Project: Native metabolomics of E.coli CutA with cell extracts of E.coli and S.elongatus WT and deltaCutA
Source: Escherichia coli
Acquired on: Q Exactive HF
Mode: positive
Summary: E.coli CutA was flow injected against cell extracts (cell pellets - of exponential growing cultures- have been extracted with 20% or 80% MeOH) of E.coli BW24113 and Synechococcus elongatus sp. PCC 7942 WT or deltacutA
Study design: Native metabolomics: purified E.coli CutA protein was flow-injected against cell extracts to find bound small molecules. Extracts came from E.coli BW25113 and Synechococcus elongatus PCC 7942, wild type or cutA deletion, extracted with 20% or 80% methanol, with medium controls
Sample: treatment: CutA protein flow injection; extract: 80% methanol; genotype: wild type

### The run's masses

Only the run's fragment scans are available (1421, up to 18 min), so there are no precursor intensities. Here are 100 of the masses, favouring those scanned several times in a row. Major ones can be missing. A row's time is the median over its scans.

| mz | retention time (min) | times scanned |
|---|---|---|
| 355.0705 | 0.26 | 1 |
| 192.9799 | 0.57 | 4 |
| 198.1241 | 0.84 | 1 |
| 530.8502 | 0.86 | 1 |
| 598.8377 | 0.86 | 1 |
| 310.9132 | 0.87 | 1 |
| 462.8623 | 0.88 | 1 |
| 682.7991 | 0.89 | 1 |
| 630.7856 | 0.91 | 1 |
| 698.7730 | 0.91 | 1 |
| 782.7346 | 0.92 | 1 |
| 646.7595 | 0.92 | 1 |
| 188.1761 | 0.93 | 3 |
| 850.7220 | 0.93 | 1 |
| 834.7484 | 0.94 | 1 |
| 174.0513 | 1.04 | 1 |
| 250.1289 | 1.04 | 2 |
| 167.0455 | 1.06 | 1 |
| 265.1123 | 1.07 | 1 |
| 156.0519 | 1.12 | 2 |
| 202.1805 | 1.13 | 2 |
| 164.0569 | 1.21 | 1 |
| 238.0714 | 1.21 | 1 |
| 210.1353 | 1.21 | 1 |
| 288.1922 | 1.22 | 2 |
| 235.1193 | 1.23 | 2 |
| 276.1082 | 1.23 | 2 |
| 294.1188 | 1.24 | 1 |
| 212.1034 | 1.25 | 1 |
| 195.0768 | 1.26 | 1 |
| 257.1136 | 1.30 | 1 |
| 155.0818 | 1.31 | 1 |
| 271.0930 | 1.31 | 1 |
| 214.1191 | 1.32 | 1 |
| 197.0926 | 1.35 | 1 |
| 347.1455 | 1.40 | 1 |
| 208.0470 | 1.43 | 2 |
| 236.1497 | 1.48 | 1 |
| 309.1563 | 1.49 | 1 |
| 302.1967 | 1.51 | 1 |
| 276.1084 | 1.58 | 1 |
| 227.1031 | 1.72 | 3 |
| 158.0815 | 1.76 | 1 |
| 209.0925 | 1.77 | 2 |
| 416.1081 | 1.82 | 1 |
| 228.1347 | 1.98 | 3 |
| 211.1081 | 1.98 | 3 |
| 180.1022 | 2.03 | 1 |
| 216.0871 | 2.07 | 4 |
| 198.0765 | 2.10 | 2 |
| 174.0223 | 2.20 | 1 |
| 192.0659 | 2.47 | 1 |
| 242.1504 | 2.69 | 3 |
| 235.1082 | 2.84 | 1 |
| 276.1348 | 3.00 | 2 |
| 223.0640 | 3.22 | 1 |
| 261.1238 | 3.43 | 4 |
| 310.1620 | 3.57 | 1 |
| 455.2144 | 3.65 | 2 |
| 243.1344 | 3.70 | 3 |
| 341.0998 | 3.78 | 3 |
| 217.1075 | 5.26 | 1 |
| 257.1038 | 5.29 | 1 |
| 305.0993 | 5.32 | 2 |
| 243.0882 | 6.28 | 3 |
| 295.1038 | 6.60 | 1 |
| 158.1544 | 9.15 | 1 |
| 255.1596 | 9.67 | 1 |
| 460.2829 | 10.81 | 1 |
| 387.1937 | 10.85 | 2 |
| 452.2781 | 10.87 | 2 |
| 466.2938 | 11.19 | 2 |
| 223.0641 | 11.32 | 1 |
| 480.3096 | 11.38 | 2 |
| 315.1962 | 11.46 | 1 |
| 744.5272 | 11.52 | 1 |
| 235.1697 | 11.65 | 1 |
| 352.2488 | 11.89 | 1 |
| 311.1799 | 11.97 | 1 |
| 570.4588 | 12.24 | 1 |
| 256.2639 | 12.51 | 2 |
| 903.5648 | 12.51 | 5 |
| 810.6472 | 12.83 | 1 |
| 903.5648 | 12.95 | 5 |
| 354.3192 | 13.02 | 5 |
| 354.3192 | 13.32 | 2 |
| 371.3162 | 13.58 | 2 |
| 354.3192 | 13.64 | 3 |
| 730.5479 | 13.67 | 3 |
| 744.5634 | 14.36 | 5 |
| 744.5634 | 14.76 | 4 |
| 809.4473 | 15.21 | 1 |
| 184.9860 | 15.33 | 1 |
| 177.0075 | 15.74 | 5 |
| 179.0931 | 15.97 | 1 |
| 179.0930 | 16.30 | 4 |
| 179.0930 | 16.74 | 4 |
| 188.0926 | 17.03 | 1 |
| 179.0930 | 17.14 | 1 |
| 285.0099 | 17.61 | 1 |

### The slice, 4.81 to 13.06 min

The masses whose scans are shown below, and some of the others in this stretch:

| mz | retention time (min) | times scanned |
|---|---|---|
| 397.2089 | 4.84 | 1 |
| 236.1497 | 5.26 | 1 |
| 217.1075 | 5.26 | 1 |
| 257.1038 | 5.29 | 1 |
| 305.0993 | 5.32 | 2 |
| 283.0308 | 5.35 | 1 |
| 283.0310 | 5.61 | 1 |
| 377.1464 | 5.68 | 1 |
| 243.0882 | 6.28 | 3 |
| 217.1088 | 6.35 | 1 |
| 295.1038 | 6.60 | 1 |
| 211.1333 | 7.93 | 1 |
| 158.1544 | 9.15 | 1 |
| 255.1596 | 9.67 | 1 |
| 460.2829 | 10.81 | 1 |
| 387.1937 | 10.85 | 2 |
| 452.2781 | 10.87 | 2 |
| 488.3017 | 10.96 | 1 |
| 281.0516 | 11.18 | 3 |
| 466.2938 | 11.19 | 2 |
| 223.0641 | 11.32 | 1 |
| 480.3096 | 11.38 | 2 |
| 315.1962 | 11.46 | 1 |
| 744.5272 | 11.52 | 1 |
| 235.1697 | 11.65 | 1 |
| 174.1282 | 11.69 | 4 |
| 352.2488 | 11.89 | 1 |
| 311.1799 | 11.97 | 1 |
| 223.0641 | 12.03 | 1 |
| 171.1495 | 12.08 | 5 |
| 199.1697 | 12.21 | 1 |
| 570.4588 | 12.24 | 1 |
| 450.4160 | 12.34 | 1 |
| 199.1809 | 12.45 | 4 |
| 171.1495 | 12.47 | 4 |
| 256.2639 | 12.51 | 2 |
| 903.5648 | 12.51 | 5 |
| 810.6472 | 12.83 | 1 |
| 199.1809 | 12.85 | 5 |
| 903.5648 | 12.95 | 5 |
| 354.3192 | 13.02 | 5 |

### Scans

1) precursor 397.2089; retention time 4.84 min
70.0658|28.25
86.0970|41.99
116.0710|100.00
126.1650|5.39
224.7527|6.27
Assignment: Ion C18H29N4O6+, likely [M+H]+ of C18H28N4O6; structure open. Class: Polypeptides.
Chance of each structure for C18H28N4O6 [M+H]+:
  CC(C)CC(NC(=O)CNC(=O)C1CCC(=O)N1)C(=O)N1CCCC1C(=O)O (in silico), p=14%
  CCC(C)C(NC(=O)CNC(=O)C1CCC(=O)N1)C(=O)N1CCCC1C(=O)O (in silico), p=6%
  none of these, p=80%
Peak assignments:
  116.0710: C5H10NO2+
  86.0970: C5H12N+
  70.0658: C4H8N+

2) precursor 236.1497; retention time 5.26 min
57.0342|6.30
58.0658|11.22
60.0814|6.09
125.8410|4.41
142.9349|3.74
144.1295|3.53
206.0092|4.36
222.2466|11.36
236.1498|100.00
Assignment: Best ion formula, uncertain: C10H22NO5+. The call may need more than this one scan.

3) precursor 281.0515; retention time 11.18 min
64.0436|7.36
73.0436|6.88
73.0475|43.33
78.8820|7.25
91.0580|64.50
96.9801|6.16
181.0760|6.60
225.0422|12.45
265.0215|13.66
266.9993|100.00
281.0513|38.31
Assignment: Likely siloxane background ion.

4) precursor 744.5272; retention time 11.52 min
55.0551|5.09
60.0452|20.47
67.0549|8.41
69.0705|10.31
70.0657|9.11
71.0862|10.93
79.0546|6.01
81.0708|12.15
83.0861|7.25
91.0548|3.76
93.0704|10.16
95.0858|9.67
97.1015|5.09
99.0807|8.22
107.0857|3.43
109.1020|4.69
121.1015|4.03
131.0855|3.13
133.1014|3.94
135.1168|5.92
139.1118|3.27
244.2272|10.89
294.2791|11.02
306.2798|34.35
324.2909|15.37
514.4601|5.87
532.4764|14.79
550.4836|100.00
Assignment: Tentative formulas, best first: C40H74NO11+ 0.64. Under C40H74NO11+: assigned product ions: 550.4836 C34H64NO4+, 324.2909 C20H38NO2+, 306.2798 C20H36NO+, 294.2791 C19H36NO+, 244.2272 C14H30NO2+, 135.1168 C10H15+, 121.1015 C9H13+, 109.1020 C8H13+, 99.0807 C6H11O+, 97.1015 C7H13+, 95.0858 C7H11+, 93.0704 C7H9+, 83.0861 C6H11+, 81.0708 C6H9+, 79.0546 C6H7+, 71.0862 C5H11+, 70.0657 C4H8N+, 69.0705 C5H9+, 67.0549 C5H7+, 60.0452 C2H6NO+, 55.0551 C4H7+. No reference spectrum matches.

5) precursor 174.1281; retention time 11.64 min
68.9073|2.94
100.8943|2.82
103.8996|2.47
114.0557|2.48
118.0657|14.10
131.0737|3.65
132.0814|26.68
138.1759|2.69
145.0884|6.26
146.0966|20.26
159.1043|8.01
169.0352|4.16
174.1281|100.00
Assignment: Likely 2,2,4-Trimethyl-1,2-dihydroquinoline, CC1=CC(C)(C)Nc2ccccc21 (C12H15N, [M+H]+). Class: Quinolines and derivatives.
Chance of each structure for C12H15N [M+H]+:
  2,2,4-Trimethyl-1,2-dihydroquinoline, CC1=CC(C)(C)Nc2ccccc21, p=81%
  none of these, p=19%
Peak assignments:
  174.1281: C12H16N+ precursor
  159.1043: C11H13N+•
  146.0966: C10H12N+ (loss of C2H4)
  145.0884: C10H11N+•
  132.0814: C9H10N+ (loss of C3H6)
  131.0737: C9H9N+•
  118.0657: C8H8N+ (loss of C4H8)

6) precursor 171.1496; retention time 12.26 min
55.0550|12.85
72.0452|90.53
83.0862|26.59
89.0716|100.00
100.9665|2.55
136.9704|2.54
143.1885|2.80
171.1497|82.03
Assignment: Ion C9H19N2O+, likely [M+H]+ of C9H18N2O; structure open.
Chance of each structure for C9H18N2O [M+H]+:
  3-Cyclohexyl-1,1-dimethylurea, CN(C)C(=O)NC1CCCCC1, p=28%
  none of these, p=72%
Peak assignments:
  171.1497: C9H19N2O+ precursor
  89.0716: C3H9N2O+ (loss of C6H10)
  83.0862: C6H11+ (loss of C3H8N2O)
  72.0452: C3H6NO+ (loss of C6H13N)
  55.0550: C4H7+

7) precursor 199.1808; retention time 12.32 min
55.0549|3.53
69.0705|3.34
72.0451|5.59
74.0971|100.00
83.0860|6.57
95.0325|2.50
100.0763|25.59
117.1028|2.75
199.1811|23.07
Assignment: Ion C11H23N2O+, likely [M+H]+ of C11H22N2O; structure open. Class: Organic carbonic acids and derivatives.
Chance of each structure for C11H22N2O [M+H]+:
  3-cyclohexyl-1,1-diethylurea, CCN(CC)C(=O)NC1CCCCC1, p=20%
  none of these, p=80%
Peak assignments:
  199.1811: C11H23N2O+ precursor
  100.0763: C5H10NO+ (loss of C6H13N)
  83.0860: C6H11+
  74.0971: C4H12N+
  72.0451: C3H6NO+

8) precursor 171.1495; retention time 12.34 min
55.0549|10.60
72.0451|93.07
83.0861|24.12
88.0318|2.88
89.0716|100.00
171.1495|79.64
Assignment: Ion C9H19N2O+, likely [M+H]+ of C9H18N2O; structure open.
Chance of each structure for C9H18N2O [M+H]+:
  3-Cyclohexyl-1,1-dimethylurea, CN(C)C(=O)NC1CCCCC1, p=28%
  none of these, p=72%
Peak assignments:
  171.1495: C9H19N2O+ precursor
  89.0716: C3H9N2O+ (loss of C6H10)
  83.0861: C6H11+ (loss of C3H8N2O)
  72.0451: C3H6NO+ (loss of C6H13N)
  55.0549: C4H7+

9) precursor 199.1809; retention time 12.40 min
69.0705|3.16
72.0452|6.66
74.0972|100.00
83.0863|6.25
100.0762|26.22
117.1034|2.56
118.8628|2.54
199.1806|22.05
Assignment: Ion C11H23N2O+, likely [M+H]+ of C11H22N2O; structure open. Class: Organic carbonic acids and derivatives.
Chance of each structure for C11H22N2O [M+H]+:
  3-cyclohexyl-1,1-diethylurea, CCN(CC)C(=O)NC1CCCCC1, p=20%
  none of these, p=80%
Peak assignments:
  199.1806: C11H23N2O+ precursor
  100.0762: C5H10NO+ (loss of C6H13N)
  83.0863: C6H11+
  74.0972: C4H12N+
  72.0452: C3H6NO+

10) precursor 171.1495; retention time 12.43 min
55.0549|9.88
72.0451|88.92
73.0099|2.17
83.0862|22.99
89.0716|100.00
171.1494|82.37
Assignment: Ion C9H19N2O+, likely [M+H]+ of C9H18N2O; structure open.
Chance of each structure for C9H18N2O [M+H]+:
  3-Cyclohexyl-1,1-dimethylurea, CN(C)C(=O)NC1CCCCC1, p=28%
  none of these, p=72%
Peak assignments:
  171.1494: C9H19N2O+ precursor
  89.0716: C3H9N2O+ (loss of C6H10)
  83.0862: C6H11+ (loss of C3H8N2O)
  72.0451: C3H6NO+ (loss of C6H13N)
  55.0549: C4H7+

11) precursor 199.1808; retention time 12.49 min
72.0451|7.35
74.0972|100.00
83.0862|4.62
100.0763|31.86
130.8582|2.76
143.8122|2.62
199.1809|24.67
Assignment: Ion C11H23N2O+, likely [M+H]+ of C11H22N2O; structure open. Class: Organic carbonic acids and derivatives.
Chance of each structure for C11H22N2O [M+H]+:
  3-cyclohexyl-1,1-diethylurea, CCN(CC)C(=O)NC1CCCCC1, p=20%
  none of these, p=80%
Peak assignments:
  199.1809: C11H23N2O+ precursor
  100.0763: C5H10NO+ (loss of C6H13N)
  83.0862: C6H11+
  74.0972: C4H12N+
  72.0451: C3H6NO+

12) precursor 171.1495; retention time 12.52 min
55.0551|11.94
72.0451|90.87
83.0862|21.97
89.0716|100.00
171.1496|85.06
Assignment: Ion C9H19N2O+, likely [M+H]+ of C9H18N2O; structure open.
Chance of each structure for C9H18N2O [M+H]+:
  3-Cyclohexyl-1,1-dimethylurea, CN(C)C(=O)NC1CCCCC1, p=28%
  none of these, p=72%
Peak assignments:
  171.1496: C9H19N2O+ precursor
  89.0716: C3H9N2O+ (loss of C6H10)
  83.0862: C6H11+ (loss of C3H8N2O)
  72.0451: C3H6NO+ (loss of C6H13N)
  55.0551: C4H7+

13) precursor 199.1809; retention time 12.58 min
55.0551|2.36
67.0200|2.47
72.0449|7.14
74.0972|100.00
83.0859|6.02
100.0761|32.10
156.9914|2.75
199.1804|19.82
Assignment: Ion C11H23N2O+, likely [M+H]+ of C11H22N2O; structure open. Class: Organic carbonic acids and derivatives.
Chance of each structure for C11H22N2O [M+H]+:
  3-cyclohexyl-1,1-diethylurea, CCN(CC)C(=O)NC1CCCCC1, p=20%
  none of these, p=80%
Peak assignments:
  199.1804: C11H23N2O+ precursor
  100.0761: C5H10NO+ (loss of C6H13N)
  83.0859: C6H11+
  74.0972: C4H12N+
  72.0449: C3H6NO+

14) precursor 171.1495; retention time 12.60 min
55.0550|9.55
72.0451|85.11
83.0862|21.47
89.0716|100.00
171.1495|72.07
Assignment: Ion C9H19N2O+, likely [M+H]+ of C9H18N2O; structure open.
Chance of each structure for C9H18N2O [M+H]+:
  3-Cyclohexyl-1,1-dimethylurea, CN(C)C(=O)NC1CCCCC1, p=28%
  none of these, p=72%
Peak assignments:
  171.1495: C9H19N2O+ precursor
  89.0716: C3H9N2O+ (loss of C6H10)
  83.0862: C6H11+ (loss of C3H8N2O)
  72.0451: C3H6NO+ (loss of C6H13N)
  55.0550: C4H7+

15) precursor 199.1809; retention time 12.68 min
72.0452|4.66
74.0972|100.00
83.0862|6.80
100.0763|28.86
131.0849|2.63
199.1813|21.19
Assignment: Ion C11H23N2O+, likely [M+H]+ of C11H22N2O; structure open. Class: Organic carbonic acids and derivatives.
Chance of each structure for C11H22N2O [M+H]+:
  3-cyclohexyl-1,1-diethylurea, CCN(CC)C(=O)NC1CCCCC1, p=20%
  none of these, p=80%
Peak assignments:
  199.1813: C11H23N2O+ precursor
  100.0763: C5H10NO+ (loss of C6H13N)
  83.0862: C6H11+
  74.0972: C4H12N+
  72.0452: C3H6NO+

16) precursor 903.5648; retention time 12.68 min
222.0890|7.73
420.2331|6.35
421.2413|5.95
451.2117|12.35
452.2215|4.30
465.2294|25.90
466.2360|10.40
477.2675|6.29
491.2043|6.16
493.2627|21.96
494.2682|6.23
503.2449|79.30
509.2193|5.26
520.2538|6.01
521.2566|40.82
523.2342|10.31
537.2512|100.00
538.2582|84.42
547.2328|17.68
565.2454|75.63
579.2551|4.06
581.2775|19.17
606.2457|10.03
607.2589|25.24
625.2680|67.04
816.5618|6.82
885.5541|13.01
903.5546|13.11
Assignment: [M+H]+ of C55H74N4O7; a weak lead is C=Cc1c(C)c2cc3nc(c4c5nc(cc6[nH]c(cc1[nH]2)c(C)c6CC)C(C)=C5C(=O)OC4(O)C(=O)OC)C(CCC(=O)OCC=C(C)CCCC(C)CCCC(C)CCCC(C)C)C3C or something close to it. Class: Tetrapyrroles and derivatives.
Peak assignments:
  885.5541: C55H73N4O6+ (loss of H2O)
  625.2680: C35H37N4O7+
  607.2589: C37H37NO7+•
  581.2775: C34H37N4O5+
  565.2454: C33H33N4O5+
  547.2328: C30H33N3O7+•
  538.2582: C32H34N4O4+•
  537.2512: C32H33N4O4+
  523.2342: C31H31N4O4+
  521.2566: C32H33N4O3+
  509.2193: C30H29N4O4+
  493.2627: C33H35NO3+•
  420.2331: C30H30NO+

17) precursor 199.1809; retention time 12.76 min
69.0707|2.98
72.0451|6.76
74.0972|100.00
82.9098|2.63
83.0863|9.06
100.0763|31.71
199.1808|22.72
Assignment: Ion C11H23N2O+, likely [M+H]+ of C11H22N2O; structure open. Class: Organic carbonic acids and derivatives.
Chance of each structure for C11H22N2O [M+H]+:
  3-cyclohexyl-1,1-diethylurea, CCN(CC)C(=O)NC1CCCCC1, p=20%
  none of these, p=80%
Peak assignments:
  199.1808: C11H23N2O+ precursor
  100.0763: C5H10NO+ (loss of C6H13N)
  83.0863: C6H11+
  74.0972: C4H12N+
  72.0451: C3H6NO+

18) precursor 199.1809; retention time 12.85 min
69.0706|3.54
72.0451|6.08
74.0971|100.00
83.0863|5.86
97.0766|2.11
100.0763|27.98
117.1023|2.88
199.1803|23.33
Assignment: Ion C11H23N2O+, likely [M+H]+ of C11H22N2O; structure open. Class: Organic carbonic acids and derivatives.
Chance of each structure for C11H22N2O [M+H]+:
  3-cyclohexyl-1,1-diethylurea, CCN(CC)C(=O)NC1CCCCC1, p=20%
  none of these, p=80%
Peak assignments:
  199.1803: C11H23N2O+ precursor
  100.0763: C5H10NO+ (loss of C6H13N)
  83.0863: C6H11+
  74.0971: C4H12N+
  72.0451: C3H6NO+

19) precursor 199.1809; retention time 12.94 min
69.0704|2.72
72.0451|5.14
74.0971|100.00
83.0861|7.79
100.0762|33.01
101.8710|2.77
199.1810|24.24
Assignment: Ion C11H23N2O+, likely [M+H]+ of C11H22N2O; structure open.
Chance of each structure for C11H22N2O [M+H]+:
  3-cyclohexyl-1,1-diethylurea, CCN(CC)C(=O)NC1CCCCC1, p=20%
  none of these, p=80%
Peak assignments:
  199.1810: C11H23N2O+ precursor
  100.0762: C5H10NO+ (loss of C6H13N)
  83.0861: C6H11+
  74.0971: C4H12N+
  72.0451: C3H6NO+

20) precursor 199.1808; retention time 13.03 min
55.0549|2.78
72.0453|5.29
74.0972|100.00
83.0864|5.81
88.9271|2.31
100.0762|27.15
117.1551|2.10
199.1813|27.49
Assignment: Ion C11H23N2O+, likely [M+H]+ of C11H22N2O; structure open. Class: Organic carbonic acids and derivatives.
Chance of each structure for C11H22N2O [M+H]+:
  3-cyclohexyl-1,1-diethylurea, CCN(CC)C(=O)NC1CCCCC1, p=20%
  none of these, p=80%
Peak assignments:
  199.1813: C11H23N2O+ precursor
  100.0762: C5H10NO+ (loss of C6H13N)
  83.0864: C6H11+
  74.0972: C4H12N+
  72.0453: C3H6NO+

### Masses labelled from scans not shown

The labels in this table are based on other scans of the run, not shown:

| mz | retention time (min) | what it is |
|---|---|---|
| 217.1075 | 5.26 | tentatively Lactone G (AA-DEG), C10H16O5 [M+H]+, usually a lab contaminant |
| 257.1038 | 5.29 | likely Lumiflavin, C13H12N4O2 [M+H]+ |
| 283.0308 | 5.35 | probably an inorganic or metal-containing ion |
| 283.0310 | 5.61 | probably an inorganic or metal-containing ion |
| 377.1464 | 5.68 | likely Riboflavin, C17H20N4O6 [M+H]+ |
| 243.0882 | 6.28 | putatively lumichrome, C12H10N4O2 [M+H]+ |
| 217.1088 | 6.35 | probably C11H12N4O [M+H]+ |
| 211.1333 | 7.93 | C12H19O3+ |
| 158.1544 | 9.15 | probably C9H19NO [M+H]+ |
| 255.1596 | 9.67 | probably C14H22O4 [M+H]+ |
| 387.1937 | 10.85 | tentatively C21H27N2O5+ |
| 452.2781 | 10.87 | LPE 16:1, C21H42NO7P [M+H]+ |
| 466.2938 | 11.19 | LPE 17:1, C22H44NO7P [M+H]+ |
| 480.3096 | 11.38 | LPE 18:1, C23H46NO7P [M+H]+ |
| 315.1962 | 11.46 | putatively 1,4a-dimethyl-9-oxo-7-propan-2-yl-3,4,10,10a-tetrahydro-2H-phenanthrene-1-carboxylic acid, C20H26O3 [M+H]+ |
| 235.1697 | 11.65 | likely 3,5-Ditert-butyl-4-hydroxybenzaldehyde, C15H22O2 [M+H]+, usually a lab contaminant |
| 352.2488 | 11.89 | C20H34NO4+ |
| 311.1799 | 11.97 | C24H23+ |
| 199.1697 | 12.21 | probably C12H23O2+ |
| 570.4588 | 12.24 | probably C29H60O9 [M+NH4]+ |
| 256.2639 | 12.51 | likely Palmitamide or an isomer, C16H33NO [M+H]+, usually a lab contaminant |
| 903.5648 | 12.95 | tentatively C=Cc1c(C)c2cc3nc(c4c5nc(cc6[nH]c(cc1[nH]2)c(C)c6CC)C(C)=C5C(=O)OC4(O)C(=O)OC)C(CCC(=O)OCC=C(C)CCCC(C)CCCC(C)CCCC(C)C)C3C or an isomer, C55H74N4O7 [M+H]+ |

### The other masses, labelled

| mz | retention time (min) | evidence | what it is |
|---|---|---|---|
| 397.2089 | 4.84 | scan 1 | probably C18H28N4O6 [M+H]+ |
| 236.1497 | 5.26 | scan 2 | tentatively C10H22NO5+ |
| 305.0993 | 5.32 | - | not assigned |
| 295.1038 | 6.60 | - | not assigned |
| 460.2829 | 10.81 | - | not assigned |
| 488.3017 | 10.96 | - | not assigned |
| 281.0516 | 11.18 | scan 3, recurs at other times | probably a siloxane background ion (perhaps background, or a peak's tail) |
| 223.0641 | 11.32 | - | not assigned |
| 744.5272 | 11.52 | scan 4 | not assigned |
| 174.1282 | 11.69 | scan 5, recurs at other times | likely 2,2,4-Trimethyl-1,2-dihydroquinoline, C12H15N [M+H]+, usually a lab contaminant (perhaps background, or a peak's tail) |
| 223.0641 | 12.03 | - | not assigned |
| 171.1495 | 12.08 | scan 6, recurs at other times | probably C9H18N2O [M+H]+ (perhaps background, or a peak's tail) |
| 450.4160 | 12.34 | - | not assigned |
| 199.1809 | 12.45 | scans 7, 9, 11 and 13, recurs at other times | probably C11H22N2O [M+H]+ (perhaps background, or a peak's tail) |
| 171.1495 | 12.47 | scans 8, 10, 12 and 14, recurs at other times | probably C9H18N2O [M+H]+ (perhaps background, or a peak's tail) |
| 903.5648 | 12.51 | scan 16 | tentatively C=Cc1c(C)c2cc3nc(c4c5nc(cc6[nH]c(cc1[nH]2)c(C)c6CC)C(C)=C5C(=O)OC4(O)C(=O)OC)C(CCC(=O)OCC=C(C)CCCC(C)CCCC(C)CCCC(C)C)C3C or an isomer, C55H74N4O7 [M+H]+ |
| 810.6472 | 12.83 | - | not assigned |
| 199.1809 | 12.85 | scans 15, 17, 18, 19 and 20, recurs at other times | probably C11H22N2O [M+H]+ (perhaps background, or a peak's tail) |
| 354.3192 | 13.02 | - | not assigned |